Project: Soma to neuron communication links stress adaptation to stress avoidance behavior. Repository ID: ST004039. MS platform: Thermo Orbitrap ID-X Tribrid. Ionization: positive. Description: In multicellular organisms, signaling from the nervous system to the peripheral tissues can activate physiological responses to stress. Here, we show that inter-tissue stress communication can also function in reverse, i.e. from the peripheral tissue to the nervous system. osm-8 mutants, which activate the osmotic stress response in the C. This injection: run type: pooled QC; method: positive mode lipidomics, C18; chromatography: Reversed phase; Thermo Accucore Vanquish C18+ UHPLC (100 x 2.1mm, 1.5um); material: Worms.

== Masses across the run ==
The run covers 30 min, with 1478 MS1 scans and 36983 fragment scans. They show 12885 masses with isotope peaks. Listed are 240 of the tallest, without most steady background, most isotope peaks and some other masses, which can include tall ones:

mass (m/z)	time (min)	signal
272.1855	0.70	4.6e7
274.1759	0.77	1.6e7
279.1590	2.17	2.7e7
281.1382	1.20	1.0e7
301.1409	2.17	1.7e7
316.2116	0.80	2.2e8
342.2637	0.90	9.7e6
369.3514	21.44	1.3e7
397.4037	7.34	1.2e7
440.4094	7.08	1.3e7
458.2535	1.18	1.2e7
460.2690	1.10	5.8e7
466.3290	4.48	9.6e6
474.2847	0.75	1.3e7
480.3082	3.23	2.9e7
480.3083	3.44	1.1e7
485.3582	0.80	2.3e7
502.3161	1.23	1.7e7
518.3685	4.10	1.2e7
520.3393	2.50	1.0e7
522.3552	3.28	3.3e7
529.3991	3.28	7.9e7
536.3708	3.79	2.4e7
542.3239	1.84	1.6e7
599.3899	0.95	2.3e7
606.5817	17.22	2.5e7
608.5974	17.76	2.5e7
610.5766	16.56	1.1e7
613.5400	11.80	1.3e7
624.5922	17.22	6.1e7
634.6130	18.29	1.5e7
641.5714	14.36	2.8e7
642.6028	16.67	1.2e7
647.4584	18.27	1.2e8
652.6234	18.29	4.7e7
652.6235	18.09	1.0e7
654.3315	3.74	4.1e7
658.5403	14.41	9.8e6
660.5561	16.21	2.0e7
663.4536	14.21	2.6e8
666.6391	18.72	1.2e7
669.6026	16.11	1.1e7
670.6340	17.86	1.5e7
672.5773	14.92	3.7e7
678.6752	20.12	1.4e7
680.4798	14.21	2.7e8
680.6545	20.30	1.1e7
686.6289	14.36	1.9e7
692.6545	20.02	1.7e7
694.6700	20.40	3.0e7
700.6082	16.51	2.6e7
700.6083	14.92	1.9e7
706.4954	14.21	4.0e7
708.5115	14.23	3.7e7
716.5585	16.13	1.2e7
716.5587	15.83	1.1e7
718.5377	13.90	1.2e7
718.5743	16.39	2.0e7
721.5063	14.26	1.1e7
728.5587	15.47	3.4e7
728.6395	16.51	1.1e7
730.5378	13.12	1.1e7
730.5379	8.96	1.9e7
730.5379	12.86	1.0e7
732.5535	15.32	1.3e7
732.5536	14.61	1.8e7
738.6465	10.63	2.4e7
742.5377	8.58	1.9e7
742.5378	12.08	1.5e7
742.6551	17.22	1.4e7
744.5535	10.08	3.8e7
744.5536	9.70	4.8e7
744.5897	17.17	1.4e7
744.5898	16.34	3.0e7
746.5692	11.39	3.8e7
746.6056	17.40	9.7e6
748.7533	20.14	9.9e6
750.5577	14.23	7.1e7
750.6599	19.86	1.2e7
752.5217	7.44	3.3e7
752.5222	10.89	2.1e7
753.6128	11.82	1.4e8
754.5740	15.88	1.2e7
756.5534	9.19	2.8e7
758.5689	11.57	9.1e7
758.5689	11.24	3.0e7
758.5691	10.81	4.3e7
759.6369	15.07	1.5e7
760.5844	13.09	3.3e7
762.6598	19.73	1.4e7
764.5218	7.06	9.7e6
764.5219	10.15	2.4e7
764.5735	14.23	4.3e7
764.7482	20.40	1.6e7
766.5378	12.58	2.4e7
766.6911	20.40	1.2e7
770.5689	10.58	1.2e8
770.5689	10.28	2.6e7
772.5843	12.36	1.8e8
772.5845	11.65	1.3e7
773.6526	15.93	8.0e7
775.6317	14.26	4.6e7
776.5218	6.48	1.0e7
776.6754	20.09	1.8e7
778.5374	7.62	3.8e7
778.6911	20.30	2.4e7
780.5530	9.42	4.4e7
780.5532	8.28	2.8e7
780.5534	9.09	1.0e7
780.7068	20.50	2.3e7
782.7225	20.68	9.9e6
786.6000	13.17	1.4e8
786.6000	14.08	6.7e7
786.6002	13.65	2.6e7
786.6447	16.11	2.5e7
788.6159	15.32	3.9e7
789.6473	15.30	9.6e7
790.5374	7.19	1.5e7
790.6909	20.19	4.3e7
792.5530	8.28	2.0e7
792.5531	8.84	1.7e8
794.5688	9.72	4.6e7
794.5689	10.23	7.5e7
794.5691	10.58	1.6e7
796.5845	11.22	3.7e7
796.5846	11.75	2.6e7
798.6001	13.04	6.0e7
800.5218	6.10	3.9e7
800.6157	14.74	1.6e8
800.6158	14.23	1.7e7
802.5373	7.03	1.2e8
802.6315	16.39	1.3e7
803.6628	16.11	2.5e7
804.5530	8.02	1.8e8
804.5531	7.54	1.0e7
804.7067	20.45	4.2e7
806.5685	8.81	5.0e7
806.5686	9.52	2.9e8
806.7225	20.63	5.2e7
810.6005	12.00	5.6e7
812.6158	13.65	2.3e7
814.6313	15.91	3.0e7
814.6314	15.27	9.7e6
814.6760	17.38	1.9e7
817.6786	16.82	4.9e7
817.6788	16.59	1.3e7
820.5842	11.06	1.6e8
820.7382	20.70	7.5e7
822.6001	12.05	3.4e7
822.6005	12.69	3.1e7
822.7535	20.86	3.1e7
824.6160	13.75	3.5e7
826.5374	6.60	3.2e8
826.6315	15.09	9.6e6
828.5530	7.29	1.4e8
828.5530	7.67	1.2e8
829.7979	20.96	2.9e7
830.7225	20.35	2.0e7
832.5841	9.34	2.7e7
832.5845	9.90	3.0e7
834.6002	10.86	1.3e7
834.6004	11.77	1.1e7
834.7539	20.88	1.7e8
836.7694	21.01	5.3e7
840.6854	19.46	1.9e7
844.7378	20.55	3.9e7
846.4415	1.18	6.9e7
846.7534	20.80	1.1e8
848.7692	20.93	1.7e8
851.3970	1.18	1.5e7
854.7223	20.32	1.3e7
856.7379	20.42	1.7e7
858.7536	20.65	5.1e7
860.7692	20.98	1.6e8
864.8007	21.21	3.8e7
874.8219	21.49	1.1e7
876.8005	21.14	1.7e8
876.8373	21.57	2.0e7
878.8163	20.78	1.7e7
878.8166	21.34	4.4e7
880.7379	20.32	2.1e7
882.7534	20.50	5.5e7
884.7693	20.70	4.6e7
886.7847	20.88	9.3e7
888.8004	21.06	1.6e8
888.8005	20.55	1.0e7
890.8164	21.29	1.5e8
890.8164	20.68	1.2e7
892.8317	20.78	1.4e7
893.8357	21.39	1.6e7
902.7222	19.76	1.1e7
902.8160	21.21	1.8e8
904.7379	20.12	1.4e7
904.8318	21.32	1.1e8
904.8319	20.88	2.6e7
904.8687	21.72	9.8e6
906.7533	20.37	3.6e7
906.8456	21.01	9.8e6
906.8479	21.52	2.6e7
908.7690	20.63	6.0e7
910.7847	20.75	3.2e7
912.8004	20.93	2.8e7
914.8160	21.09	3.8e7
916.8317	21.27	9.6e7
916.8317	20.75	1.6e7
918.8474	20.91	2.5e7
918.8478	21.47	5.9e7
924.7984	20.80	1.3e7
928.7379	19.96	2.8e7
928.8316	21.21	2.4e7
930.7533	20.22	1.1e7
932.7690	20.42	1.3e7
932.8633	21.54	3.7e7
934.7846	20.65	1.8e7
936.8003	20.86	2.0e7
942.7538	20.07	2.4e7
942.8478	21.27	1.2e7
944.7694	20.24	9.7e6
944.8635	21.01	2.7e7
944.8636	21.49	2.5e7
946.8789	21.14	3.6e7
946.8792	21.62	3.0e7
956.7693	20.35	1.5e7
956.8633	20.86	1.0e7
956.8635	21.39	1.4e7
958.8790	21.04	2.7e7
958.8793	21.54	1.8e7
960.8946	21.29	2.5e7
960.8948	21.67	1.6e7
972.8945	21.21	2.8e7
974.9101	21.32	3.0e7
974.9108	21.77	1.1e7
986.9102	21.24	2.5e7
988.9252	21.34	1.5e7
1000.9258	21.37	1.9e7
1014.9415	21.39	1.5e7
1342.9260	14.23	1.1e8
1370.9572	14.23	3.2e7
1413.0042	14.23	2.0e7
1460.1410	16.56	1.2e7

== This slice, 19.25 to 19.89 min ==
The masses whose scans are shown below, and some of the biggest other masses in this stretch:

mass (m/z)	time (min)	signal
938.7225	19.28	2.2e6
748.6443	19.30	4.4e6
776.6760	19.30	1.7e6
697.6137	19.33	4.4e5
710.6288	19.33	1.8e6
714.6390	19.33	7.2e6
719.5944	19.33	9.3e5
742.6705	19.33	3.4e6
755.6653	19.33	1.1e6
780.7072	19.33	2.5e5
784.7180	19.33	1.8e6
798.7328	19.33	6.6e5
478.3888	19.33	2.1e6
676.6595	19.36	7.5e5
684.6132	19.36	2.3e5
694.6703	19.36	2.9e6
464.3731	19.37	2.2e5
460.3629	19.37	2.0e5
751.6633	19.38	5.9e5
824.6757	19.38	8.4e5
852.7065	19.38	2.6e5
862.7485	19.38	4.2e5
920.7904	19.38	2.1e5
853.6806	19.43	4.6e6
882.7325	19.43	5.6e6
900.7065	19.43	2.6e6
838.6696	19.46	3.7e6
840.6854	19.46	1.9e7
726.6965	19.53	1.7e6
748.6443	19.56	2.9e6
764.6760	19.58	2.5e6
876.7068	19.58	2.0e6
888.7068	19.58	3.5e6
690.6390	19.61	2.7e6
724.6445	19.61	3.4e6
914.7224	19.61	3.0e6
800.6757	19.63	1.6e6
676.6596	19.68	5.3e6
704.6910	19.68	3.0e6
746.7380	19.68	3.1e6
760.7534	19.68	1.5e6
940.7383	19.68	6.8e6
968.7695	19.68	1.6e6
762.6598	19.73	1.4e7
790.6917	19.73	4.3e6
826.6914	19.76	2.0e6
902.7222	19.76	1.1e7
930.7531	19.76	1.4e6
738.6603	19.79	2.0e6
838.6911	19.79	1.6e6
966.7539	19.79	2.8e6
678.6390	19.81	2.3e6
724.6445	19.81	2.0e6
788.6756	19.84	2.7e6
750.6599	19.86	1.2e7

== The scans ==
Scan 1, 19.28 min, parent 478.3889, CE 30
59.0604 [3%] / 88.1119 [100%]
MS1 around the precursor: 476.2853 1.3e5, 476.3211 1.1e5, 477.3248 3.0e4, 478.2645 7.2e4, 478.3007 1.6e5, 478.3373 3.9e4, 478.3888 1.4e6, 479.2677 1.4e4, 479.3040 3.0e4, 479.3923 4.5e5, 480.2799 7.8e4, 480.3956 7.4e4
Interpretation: Ion formula C29H52NO4+; adduct and structure open. Estimated probability 0.97.
Assigned peaks: 88.1119 C5H14N+

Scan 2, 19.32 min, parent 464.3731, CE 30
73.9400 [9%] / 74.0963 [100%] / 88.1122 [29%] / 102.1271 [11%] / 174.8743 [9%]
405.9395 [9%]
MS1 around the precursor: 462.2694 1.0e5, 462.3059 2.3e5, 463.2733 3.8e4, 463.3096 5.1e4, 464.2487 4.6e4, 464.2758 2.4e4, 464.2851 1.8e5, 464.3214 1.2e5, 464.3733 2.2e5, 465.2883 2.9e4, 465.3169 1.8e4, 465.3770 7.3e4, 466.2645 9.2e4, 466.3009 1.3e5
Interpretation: Ion formula C28H50NO4+; adduct and structure open. Estimated probability 0.98.
Assigned peaks: 74.0963 C4H12N+ | 88.1122 C5H14N+ | 102.1271 C6H16N+

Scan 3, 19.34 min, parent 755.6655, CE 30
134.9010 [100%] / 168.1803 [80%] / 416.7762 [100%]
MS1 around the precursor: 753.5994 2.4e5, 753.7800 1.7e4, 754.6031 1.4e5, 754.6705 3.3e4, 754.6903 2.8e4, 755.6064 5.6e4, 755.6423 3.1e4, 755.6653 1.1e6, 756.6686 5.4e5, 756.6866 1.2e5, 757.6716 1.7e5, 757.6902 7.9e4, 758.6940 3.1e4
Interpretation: Best ion formula, uncertain: C48H87N2O4+. This ion alone may not settle the call. Some main peaks are unassigned, so the spectrum may be mixed.

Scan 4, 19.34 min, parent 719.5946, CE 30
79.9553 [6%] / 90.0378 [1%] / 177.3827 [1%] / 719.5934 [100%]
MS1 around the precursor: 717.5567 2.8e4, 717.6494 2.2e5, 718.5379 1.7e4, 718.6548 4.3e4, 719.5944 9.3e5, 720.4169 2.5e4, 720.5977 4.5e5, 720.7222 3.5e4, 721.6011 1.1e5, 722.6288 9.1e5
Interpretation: Best ion formula, uncertain: C46H80NaO4+. This ion alone may not settle the call.

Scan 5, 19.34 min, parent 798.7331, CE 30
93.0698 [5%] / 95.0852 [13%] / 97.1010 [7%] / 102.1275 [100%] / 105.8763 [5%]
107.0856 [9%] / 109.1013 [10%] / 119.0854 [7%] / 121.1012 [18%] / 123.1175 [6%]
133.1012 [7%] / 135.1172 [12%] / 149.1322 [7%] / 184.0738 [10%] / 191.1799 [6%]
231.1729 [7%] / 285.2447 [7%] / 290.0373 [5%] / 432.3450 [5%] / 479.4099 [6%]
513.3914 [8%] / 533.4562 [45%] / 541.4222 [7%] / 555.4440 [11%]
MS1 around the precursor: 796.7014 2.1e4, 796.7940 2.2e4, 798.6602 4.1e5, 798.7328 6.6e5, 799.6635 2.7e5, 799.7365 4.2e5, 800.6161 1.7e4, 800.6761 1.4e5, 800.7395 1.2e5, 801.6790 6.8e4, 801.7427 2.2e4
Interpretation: By mass alone: 149.1322 C11H17+, 133.1012 C10H13+, 121.1012 C9H13+, 119.0854 C9H11+, 109.1013 C8H13+, 107.0856 C8H11+, 102.1275 C6H16N+, 97.1010 C7H13+, 95.0852 C7H11+, 93.0698 C7H9+. Formula: undetermined. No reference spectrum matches.

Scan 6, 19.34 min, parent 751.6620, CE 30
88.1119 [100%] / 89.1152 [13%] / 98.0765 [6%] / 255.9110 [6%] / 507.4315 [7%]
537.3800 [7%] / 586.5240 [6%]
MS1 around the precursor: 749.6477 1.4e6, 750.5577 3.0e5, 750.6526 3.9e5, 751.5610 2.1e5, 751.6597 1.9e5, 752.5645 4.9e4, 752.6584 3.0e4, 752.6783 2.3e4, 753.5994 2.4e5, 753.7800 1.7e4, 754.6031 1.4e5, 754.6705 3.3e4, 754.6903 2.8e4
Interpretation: Best ion formula, uncertain: C46H88NO6+. What was isolated is the M+1 isotope of that ion. Estimated probability 0.74. The spectrum may be mixed.

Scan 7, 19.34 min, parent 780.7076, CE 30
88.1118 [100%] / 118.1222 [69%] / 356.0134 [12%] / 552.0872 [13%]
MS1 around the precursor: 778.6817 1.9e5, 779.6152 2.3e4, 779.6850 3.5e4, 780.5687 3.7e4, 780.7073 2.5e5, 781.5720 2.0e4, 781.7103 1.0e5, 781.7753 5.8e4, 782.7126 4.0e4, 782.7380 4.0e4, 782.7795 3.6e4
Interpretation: Best ion formula, uncertain: C48H94NO6+. Estimated probability 0.89.

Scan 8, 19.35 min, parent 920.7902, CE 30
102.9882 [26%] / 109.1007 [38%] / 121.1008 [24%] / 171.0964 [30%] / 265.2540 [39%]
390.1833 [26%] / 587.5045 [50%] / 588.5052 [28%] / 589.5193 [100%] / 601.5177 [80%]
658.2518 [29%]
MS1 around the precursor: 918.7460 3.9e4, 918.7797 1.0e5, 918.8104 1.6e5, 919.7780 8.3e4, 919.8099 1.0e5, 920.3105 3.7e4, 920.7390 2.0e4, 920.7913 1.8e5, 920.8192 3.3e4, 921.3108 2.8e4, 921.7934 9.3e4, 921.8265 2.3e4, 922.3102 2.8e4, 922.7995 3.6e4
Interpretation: By mass alone: 121.1008 C9H13+, 109.1007 C8H13+. Formula: undetermined. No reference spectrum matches.

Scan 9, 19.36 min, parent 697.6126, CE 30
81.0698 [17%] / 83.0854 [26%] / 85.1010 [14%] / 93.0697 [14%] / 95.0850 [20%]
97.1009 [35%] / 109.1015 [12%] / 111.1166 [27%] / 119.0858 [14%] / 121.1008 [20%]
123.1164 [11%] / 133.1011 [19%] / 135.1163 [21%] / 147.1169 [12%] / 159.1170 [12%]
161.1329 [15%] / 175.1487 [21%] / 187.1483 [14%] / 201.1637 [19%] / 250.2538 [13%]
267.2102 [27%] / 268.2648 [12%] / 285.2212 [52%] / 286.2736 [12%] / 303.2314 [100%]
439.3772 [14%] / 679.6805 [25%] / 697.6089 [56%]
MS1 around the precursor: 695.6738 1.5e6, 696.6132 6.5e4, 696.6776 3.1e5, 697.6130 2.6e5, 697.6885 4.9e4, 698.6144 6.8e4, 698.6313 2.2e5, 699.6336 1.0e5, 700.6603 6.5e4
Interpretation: Elutes with scan 4, and the two masses fit one molecule, C46H80O4, as [M+Na]+ there and [M+H]+ here. The ion is then C46H81O4+.
Assigned peaks: 81.0698 C6H9+ | 83.0854 C6H11+ | 85.1010 C6H13+ | 93.0697 C7H9+ | 95.0850 C7H11+ | 97.1009 C7H13+ | 109.1015 C8H13+ | 111.1166 C8H15+ | 119.0858 C9H11+ | 121.1008 C9H13+ | 123.1164 C9H15+ | 133.1011 C10H13+ | 135.1163 C10H15+ | 147.1169 C11H15+ | 159.1170 C12H15+ | 161.1329 C12H17+ | 175.1487 C13H19+ | 187.1483 C14H19+ | 201.1637 C15H21+ | 267.2102 C20H27+ | 285.2212 C20H29O+ | 303.2314 C20H31O2+ | 439.3772 C27H51O4+ | 697.6089 C46H81O4+ precursor

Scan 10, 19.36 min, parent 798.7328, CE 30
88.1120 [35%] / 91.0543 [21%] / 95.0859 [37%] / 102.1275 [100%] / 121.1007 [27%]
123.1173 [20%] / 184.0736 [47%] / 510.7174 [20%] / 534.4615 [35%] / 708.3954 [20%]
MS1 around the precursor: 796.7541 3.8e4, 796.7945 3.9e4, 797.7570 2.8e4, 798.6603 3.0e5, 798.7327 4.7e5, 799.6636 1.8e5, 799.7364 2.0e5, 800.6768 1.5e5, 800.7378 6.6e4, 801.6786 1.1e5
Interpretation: By mass alone: 121.1007 C9H13+, 102.1275 C6H16N+, 91.0543 C7H7+, 88.1120 C5H14N+. Often a marker: 91.0543 (benzyl or tropylium); isomers are possible. Formula: undetermined. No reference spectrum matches.

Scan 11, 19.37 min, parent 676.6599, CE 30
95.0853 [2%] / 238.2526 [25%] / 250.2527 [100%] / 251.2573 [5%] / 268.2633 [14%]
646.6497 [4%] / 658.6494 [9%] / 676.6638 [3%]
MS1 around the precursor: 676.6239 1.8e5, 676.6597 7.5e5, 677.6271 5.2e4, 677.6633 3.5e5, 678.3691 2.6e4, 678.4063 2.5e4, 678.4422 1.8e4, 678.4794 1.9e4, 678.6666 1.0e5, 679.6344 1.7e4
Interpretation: Ion formula C44H86NO3+; adduct and structure open. Estimated probability 1.00. Class: Sphingolipids.
Assigned peaks: 238.2526 C16H32N+ | 250.2527 C17H32N+ | 268.2633 C17H34NO+ | 658.6494 C44H84NO2+ loss of H2O | 676.6638 C44H86NO3+ precursor

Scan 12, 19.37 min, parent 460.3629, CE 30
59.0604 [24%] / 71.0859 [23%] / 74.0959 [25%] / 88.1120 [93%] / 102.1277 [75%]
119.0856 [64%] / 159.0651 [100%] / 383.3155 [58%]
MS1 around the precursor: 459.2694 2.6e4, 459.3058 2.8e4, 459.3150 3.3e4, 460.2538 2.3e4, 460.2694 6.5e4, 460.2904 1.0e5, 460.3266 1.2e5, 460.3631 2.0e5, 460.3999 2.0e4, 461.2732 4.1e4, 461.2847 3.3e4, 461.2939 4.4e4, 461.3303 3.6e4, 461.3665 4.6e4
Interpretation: Ion formula C25H50NO6+; adduct and structure open. Estimated probability 0.96.
Assigned peaks: 71.0859 C5H11+ | 119.0856 C9H11+ | 159.0651 C7H11O4+ | 383.3155 C23H43O4+ loss of C2H7NO2

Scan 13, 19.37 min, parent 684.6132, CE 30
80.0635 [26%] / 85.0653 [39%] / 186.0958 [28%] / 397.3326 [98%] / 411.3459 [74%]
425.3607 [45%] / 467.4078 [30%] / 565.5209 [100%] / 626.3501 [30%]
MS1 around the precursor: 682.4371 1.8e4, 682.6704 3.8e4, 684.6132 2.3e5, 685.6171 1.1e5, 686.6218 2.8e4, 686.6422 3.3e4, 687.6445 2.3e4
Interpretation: Ion formula C41H82NO6+; adduct and structure open. Estimated probability 0.96. Class: Glycerolipids.
Assigned peaks: 85.0653 C5H9O+ | 411.3459 C25H47O4+ | 425.3607 C26H49O4+ | 467.4078 C29H55O4+ | 565.5209 C39H67NO+•

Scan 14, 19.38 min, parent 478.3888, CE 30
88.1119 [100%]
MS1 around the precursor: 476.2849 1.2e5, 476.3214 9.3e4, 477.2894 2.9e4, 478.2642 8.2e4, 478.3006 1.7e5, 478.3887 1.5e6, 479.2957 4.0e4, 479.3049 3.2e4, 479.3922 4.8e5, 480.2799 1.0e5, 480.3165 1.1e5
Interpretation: Ion formula C29H52NO4+; adduct and structure open. Estimated probability 0.97.
Assigned peaks: 88.1119 C5H14N+

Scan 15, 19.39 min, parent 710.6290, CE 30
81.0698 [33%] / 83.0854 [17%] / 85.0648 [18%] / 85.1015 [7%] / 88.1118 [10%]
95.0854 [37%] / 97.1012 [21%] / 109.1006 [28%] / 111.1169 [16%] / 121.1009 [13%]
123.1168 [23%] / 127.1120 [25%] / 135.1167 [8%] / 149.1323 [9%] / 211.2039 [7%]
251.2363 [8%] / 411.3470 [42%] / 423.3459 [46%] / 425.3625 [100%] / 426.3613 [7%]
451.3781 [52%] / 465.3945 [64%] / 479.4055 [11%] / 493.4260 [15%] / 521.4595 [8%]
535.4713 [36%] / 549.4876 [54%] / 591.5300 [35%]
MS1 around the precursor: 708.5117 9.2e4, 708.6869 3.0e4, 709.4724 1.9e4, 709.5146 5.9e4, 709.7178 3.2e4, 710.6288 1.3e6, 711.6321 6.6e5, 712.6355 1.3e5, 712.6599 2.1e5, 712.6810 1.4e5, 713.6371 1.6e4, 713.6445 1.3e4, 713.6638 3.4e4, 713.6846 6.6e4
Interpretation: Level 3: TG 40:1 | C43H80O6 | [M+NH4]+. Sum composition; the individual chains are not resolved.
Assigned peaks: 81.0698 C6H9+ | 83.0854 C6H11+ | 85.0648 C5H9O+ | 85.1015 C6H13+ | 88.1118 C5H14N+ | 95.0854 C7H11+ | 97.1012 C7H13+ | 109.1006 C8H13+ | 111.1169 C8H15+ | 121.1009 C9H13+ | 123.1168 C9H15+ | 127.1120 C8H15O+ | 135.1167 C10H15+ | 149.1323 C11H17+ | 251.2363 C17H31O+ | 411.3470 C25H47O4+ | 423.3459 C26H47O4+ | 425.3625 C26H49O4+ | 451.3781 C28H51O4+ | 535.4713 C34H63O4+ | 549.4876 C35H65O4+

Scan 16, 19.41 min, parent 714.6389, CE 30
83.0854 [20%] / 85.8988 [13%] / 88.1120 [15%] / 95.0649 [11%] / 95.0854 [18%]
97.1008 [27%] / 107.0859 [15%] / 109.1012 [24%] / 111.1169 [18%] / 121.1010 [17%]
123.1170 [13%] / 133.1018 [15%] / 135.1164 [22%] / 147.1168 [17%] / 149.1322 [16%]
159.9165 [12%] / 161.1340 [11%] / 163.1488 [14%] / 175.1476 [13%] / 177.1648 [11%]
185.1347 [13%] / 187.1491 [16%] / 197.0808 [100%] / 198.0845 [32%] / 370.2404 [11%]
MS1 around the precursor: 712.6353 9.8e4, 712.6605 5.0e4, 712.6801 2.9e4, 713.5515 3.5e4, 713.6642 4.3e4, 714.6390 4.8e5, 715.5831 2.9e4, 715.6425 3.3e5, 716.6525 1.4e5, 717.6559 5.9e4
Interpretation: Elutes with scan 4, and the two masses fit one molecule, C46H80O4, as [M+Na]+ there and [M+NH4]+ here. So this ion is probably C46H84NO4+.
Assigned peaks: 83.0854 C6H11+ | 95.0854 C7H11+ | 97.1008 C7H13+ | 107.0859 C8H11+ | 109.1012 C8H13+ | 111.1169 C8H15+ | 121.1010 C9H13+ | 123.1170 C9H15+ | 133.1018 C10H13+ | 135.1164 C10H15+ | 147.1168 C11H15+ | 149.1322 C11H17+ | 175.1476 C13H19+ | 197.0808 C10H13O4+

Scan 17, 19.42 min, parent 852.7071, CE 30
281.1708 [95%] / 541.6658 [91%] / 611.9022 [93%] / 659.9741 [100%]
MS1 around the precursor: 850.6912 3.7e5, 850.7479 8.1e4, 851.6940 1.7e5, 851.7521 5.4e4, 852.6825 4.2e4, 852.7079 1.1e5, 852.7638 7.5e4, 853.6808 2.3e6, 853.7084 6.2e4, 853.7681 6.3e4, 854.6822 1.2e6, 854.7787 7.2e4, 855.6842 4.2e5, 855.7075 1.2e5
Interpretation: Best ion formula, uncertain: C54H94NO6+. This scan alone may not settle the call. Some main peaks are unassigned, so the spectrum may be mixed. The spectrum may be mixed.

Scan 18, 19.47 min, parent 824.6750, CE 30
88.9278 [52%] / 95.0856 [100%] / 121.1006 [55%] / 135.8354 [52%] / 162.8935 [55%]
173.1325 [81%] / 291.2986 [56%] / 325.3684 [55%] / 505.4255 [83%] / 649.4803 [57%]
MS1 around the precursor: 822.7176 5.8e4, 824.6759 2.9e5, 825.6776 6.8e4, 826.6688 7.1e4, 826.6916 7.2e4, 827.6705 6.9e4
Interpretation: Ion formula C52H90NO6+; adduct and structure open. This scan alone may not settle the call.

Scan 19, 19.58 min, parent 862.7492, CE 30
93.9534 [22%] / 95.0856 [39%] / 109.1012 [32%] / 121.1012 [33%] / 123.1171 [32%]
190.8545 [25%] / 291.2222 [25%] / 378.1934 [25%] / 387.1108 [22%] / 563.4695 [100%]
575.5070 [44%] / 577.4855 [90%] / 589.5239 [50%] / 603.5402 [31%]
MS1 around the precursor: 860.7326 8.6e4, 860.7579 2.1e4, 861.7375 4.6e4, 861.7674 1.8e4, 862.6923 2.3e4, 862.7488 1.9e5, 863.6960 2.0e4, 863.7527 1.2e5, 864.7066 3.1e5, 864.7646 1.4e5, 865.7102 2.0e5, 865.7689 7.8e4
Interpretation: Best ion formula, uncertain: C53H100NO7+. This scan alone may not settle the call.

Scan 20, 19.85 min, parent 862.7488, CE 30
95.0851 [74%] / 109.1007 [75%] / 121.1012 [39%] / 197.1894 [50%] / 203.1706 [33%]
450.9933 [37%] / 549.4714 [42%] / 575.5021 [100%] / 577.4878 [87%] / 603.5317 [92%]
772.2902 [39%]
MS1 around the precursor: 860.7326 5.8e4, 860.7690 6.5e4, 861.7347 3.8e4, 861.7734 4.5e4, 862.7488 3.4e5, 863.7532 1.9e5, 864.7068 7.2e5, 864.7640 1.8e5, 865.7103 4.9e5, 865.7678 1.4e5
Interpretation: Best ion formula, uncertain: C53H100NO7+.
Assigned peaks: 95.0851 C7H11+ | 109.1007 C8H13+ | 121.1012 C9H13+ | 197.1894 C13H25O+ | 549.4714 C31H65O7+ | 575.5021 C37H67O4+ | 603.5317 C39H71O4+

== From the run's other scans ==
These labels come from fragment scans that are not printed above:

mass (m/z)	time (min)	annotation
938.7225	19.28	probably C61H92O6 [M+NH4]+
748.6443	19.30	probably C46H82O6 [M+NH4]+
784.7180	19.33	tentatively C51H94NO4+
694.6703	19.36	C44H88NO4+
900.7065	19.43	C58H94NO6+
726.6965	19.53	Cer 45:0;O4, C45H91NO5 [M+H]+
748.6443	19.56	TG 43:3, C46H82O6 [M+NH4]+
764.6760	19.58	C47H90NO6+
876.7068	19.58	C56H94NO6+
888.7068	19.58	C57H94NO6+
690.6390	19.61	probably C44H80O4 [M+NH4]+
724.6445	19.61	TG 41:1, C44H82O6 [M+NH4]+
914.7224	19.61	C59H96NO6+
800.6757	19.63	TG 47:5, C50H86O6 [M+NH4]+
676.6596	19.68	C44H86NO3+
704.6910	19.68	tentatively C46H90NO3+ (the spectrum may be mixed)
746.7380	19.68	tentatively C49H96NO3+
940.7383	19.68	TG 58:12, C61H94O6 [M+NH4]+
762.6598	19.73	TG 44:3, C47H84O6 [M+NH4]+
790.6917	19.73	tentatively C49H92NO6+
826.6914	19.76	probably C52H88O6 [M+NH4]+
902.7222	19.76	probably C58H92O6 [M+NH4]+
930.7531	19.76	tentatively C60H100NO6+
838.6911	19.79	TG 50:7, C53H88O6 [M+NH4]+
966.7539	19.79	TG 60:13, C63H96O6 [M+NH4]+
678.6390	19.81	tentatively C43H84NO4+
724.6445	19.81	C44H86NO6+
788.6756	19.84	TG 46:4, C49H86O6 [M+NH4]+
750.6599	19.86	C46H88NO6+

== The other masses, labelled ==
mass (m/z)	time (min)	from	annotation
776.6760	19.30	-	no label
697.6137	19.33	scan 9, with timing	probably [M+H]+ of the molecule that gives 714.6390 (tentatively C46H80O4)
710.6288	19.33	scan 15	TG 40:1, C43H80O6 [M+NH4]+
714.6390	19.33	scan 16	tentatively C46H84NO4+, which with 697.6137 and 719.5944 fits [M+NH4]+ of C46H80O4
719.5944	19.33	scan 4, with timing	probably [M+Na]+ of the molecule that gives 714.6390 (tentatively C46H80O4)
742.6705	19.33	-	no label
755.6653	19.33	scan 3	tentatively C48H87N2O4+ (the spectrum may be mixed)
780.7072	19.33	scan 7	tentatively C48H94NO6+
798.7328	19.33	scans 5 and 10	no label
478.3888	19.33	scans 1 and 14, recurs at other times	C29H52NO4+ (perhaps background, or a peak's tail)
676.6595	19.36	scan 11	C44H86NO3+
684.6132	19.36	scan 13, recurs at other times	C41H82NO6+ (perhaps background, or a peak's tail)
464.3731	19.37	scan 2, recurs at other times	C28H50NO4+ (perhaps background, or a peak's tail)
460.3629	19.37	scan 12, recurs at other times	C25H50NO6+ (perhaps background, or a peak's tail)
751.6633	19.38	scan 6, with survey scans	probably an isotope peak of 750.6598
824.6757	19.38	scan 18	probably C52H90NO6+
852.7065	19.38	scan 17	tentatively C54H94NO6+ (the spectrum may be mixed)
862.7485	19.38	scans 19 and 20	tentatively C53H100NO7+
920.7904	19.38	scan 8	no label
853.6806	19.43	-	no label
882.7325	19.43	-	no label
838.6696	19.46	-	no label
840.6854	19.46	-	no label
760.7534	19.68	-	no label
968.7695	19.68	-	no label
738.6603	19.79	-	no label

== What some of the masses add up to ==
- At 19.33 min, 3 masses probably come from one molecule, C46H80O4: 714.6390 [M+NH4]+, 697.6137 [M+H]+ and 719.5944 [M+Na]+.